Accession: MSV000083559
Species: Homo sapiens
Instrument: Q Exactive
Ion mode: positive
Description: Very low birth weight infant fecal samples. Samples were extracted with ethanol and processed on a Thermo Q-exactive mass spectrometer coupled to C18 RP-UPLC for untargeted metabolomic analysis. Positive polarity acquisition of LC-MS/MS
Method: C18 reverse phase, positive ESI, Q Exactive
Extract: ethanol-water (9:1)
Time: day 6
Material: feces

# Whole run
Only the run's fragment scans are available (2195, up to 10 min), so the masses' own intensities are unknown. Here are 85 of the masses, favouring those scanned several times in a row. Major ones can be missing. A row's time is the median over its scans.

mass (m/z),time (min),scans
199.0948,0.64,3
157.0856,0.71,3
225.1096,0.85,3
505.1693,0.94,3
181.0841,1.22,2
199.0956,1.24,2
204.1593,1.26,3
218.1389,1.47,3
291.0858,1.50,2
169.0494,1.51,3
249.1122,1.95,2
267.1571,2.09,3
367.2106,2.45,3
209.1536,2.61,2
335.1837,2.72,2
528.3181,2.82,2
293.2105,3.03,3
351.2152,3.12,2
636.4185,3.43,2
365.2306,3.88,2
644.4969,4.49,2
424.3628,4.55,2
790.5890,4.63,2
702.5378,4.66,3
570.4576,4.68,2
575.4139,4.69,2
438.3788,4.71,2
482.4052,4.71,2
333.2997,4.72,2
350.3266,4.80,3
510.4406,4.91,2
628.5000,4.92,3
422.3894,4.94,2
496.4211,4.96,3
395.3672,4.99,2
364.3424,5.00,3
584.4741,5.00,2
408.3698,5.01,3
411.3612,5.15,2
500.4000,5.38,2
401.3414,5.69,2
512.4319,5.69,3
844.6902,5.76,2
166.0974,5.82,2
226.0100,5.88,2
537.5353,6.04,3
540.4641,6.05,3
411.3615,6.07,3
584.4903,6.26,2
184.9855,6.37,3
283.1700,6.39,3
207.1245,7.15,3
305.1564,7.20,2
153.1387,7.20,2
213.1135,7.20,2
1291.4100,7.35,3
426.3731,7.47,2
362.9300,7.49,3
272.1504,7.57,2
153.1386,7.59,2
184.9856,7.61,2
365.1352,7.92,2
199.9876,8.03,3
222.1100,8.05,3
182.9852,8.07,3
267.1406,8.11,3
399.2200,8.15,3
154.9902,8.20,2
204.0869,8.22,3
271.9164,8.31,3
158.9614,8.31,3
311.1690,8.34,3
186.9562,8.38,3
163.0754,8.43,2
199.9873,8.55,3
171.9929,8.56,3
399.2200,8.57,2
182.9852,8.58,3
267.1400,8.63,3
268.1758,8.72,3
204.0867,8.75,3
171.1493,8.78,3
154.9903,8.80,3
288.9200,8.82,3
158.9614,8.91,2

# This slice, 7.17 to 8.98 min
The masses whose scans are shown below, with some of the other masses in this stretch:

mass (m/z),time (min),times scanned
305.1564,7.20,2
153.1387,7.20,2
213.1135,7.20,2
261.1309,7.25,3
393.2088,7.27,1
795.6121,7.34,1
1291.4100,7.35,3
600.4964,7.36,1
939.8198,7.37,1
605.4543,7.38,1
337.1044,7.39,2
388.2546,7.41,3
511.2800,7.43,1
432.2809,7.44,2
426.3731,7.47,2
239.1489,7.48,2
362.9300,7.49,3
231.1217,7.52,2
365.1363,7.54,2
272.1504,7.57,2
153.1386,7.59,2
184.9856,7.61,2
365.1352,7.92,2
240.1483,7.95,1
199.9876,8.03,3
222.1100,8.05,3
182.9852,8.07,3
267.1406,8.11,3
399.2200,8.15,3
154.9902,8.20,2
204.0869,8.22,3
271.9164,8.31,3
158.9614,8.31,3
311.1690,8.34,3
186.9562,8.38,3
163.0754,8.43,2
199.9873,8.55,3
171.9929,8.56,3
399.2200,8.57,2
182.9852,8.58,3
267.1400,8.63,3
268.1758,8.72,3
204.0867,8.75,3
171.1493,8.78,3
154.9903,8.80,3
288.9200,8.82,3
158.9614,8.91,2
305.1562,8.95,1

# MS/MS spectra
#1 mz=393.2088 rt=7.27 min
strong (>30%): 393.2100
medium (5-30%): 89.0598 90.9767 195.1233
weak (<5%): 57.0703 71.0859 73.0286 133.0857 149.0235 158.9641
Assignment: Ion formula C16H34NaO9+; adduct and structure open. Another ion of the same compound would help confirm this.
Peak assignments: 393.2100 precursor | 195.1233 C8H19O5+ | 149.0235 C8H5O3+ | 133.0857 C6H13O3+ | 89.0598 C4H9O2+ | 73.0286 C3H5O2+ | 71.0859 C5H11+ | 57.0703 C4H9+

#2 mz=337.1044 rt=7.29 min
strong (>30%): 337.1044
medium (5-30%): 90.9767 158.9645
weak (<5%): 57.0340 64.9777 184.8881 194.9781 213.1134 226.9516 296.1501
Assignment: Ion formula C18H18NaO5+; adduct and structure open. Another ion of the same compound would help confirm this.

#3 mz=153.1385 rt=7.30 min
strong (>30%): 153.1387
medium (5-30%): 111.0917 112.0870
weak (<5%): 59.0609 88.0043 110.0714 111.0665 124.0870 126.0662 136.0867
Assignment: Tentative composition C9H17N2+.

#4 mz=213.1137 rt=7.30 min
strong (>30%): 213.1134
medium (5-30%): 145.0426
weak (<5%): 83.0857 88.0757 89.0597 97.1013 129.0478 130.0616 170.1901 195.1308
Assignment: Tentative composition C12H13N4+. Another ion of the same compound would help confirm this.

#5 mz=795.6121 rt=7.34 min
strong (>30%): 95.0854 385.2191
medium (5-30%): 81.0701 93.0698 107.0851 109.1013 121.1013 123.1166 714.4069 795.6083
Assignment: Small ions: 123.1166 C9H15+, 121.1013 C9H13+, 109.1013 C8H13+, 107.0851 C8H11+, 95.0854 C7H11+, 93.0698 C7H9+, 81.0701 C6H9+. Formula: undetermined. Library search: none.

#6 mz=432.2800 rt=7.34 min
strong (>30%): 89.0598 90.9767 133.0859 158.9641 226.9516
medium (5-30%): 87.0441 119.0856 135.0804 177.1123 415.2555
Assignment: Likely Nonaethylene glycol, OCCOCCOCCOCCOCCOCCOCCOCCOCCO (C18H38O10, [M+NH4]+).
Peak assignments: 415.2555 C18H39O10+ (NH3 lost) | 177.1123 C8H17O4+ | 135.0804 C9H11O+ | 133.0859 C6H13O3+ | 119.0856 C9H11+ | 89.0598 C4H9O2+ | 87.0441 C4H7O2+
Possible structures for C18H38O10 [M+NH4]+ (probability): Nonaethylene glycol, OCCOCCOCCOCCOCCOCCOCCOCCOCCO, p=0.89 | none of these, p=0.11

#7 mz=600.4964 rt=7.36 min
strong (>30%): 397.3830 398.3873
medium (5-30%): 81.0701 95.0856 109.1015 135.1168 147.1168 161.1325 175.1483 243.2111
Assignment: Tentative composition C38H66NO4+. A better scan would help confirm this.
Peak assignments: 397.3830 C29H49+ | 243.2111 C18H27+ | 175.1483 C13H19+ | 161.1325 C12H17+ | 147.1168 C11H15+ | 135.1168 C10H15+ | 109.1015 C8H13+ | 95.0856 C7H11+ | 81.0701 C6H9+

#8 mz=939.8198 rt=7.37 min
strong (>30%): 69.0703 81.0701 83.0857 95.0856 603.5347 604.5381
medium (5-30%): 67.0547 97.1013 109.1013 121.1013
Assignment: Tentative composition C59H107N2O6+. Another ion of the same compound would help confirm this.
Peak assignments: 121.1013 C9H13+ | 109.1013 C8H13+ | 97.1013 C7H13+ | 95.0856 C7H11+ | 83.0857 C6H11+ | 81.0701 C6H9+ | 69.0703 C5H9+ | 67.0547 C5H7+

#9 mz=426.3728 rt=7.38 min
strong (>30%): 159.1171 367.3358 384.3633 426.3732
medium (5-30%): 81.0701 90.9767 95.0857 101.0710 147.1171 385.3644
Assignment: Tentative composition C29H48NO+. A better scan would help confirm this.
Peak assignments: 426.3732 precursor | 384.3633 C27H46N+ (C2H2O lost) | 367.3358 C27H43+ (C2H5NO lost) | 159.1171 C12H15+ | 147.1171 C11H15+ | 95.0857 C7H11+ | 81.0701 C6H9+

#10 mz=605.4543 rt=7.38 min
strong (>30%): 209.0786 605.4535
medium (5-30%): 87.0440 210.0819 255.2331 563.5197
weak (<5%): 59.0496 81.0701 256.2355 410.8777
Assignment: Tentative composition C38H62NaO4+. Another ion of the same compound would help confirm this.
Peak assignments: 605.4535 precursor | 255.2331 C16H31O2+ | 209.0786 C9H14NaO4+ | 87.0440 C4H7O2+ | 59.0496 C3H7O+

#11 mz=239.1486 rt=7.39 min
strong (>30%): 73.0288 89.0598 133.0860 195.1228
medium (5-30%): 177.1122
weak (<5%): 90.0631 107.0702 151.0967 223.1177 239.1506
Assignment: Likely pentaethylene glycol, OCCOCCOCCOCCOCCO (C10H22O6, [M+H]+). Likely class: Organooxygen compounds.
Peak assignments: 239.1506 precursor | 223.1177 C9H19O6+ (CH4 lost) | 195.1228 C8H19O5+ (C2H4O lost) | 177.1122 C8H17O4+ (C2H6O2 lost) | 133.0860 C6H13O3+ | 89.0598 C4H9O2+ | 73.0288 C3H5O2+
Possible structures for C10H22O6 [M+H]+ (probability): pentaethylene glycol, OCCOCCOCCOCCOCCO, p=0.88 | none of these, p=0.12

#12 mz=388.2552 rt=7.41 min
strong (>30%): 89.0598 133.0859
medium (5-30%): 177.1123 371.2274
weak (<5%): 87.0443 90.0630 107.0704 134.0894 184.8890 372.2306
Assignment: Likely Octaethylene glycol, OCCOCCOCCOCCOCCOCCOCCOCCO (C16H34O9, [M+NH4]+).
Peak assignments: 371.2274 C16H35O9+ (NH3 lost) | 177.1123 C8H17O4+ | 133.0859 C6H13O3+ | 89.0598 C4H9O2+ | 87.0443 C4H7O2+
Possible structures for C16H34O9 [M+NH4]+ (probability): Octaethylene glycol, OCCOCCOCCOCCOCCOCCOCCOCCO, p=0.90 | none of these, p=0.10

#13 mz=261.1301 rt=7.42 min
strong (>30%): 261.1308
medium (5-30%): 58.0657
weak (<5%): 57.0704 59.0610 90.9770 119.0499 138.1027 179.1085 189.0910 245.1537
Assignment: Ion formula C10H22NaO6+; adduct and structure open. Another ion of the same compound would help confirm this.

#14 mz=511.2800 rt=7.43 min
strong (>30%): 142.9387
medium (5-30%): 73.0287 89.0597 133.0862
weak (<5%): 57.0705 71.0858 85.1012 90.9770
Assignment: Small ions: 89.0597 C4H9O2+, 73.0287 C3H5O2+. Formula: undetermined. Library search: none.

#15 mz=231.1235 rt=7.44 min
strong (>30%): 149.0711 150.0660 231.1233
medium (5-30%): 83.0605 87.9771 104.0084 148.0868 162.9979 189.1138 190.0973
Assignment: Tentative composition C12H15N4O+. A better scan would help confirm this.
Peak assignments: 231.1233 precursor | 190.0973 C10H12N3O+ (C2H3N lost) | 189.1138 C10H13N4+ (C2H2O lost) | 150.0660 C7H8N3O+ (C5H7N lost) | 149.0711 C8H9N2O+ (C4H6N2 lost) | 148.0868 C8H10N3+ (C4H5NO lost) | 83.0605 C4H7N2+

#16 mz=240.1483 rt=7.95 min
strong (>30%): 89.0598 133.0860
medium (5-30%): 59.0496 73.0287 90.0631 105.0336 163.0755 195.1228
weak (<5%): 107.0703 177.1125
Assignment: Small ions: 89.0598 C4H9O2+, 59.0496 C3H7O+. Possible markers: 89.0598 (polyethylene glycol unit). Formula: undetermined. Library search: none.

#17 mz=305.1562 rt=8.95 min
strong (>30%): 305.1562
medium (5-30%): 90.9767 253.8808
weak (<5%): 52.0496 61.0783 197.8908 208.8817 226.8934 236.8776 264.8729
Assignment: Ion formula C12H26NaO7+; adduct and structure open. Another ion of the same compound would help confirm this.

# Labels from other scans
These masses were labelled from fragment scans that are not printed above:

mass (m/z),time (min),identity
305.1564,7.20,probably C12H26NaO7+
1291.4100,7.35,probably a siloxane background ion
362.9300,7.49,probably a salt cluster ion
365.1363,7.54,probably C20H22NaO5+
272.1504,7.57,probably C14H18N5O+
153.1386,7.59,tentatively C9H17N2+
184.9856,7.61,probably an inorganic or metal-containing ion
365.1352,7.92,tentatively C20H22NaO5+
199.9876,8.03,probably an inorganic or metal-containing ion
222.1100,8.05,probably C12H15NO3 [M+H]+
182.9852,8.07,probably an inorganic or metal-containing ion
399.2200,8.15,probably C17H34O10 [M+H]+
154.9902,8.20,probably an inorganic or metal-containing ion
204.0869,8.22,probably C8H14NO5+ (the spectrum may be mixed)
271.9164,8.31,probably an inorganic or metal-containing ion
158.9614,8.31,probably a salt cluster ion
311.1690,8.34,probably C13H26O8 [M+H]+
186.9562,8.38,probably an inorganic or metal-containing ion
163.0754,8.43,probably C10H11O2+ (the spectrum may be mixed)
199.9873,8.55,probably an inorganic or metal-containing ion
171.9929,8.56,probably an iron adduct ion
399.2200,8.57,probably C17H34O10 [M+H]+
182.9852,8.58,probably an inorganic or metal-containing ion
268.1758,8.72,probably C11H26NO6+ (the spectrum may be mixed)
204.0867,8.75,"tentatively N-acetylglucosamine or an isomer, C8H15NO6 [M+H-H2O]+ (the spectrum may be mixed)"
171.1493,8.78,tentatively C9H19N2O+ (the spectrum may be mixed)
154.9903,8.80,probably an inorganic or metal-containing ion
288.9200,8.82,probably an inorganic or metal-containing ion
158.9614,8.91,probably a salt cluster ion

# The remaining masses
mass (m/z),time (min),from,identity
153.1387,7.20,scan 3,tentatively C9H17N2+
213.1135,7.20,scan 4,tentatively C12H13N4+
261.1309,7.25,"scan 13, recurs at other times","probably C10H22NaO6+ (perhaps background, or a peak's tail)"
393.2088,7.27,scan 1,probably C16H34NaO9+
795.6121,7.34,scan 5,not assigned
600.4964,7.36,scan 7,tentatively C38H66NO4+
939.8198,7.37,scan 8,tentatively C59H107N2O6+
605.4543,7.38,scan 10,tentatively C38H62NaO4+
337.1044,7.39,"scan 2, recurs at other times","probably C18H18NaO5+ (perhaps background, or a peak's tail)"
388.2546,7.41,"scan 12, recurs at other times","likely Octaethylene glycol, C16H34O9 [M+NH4]+, usually a lab contaminant (perhaps background, or a peak's tail)"
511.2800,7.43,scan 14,not assigned
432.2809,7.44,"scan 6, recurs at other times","likely Nonaethylene glycol, C18H38O10 [M+NH4]+, usually a lab contaminant (perhaps background, or a peak's tail)"
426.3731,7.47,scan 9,tentatively C29H48NO+
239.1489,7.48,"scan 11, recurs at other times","likely pentaethylene glycol, C10H22O6 [M+H]+, usually a lab contaminant (perhaps background, or a peak's tail)"
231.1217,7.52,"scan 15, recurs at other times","tentatively C12H15N4O+ (perhaps background, or a peak's tail)"
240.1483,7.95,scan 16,not assigned
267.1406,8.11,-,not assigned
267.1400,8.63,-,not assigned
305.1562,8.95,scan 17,probably C12H26NaO7+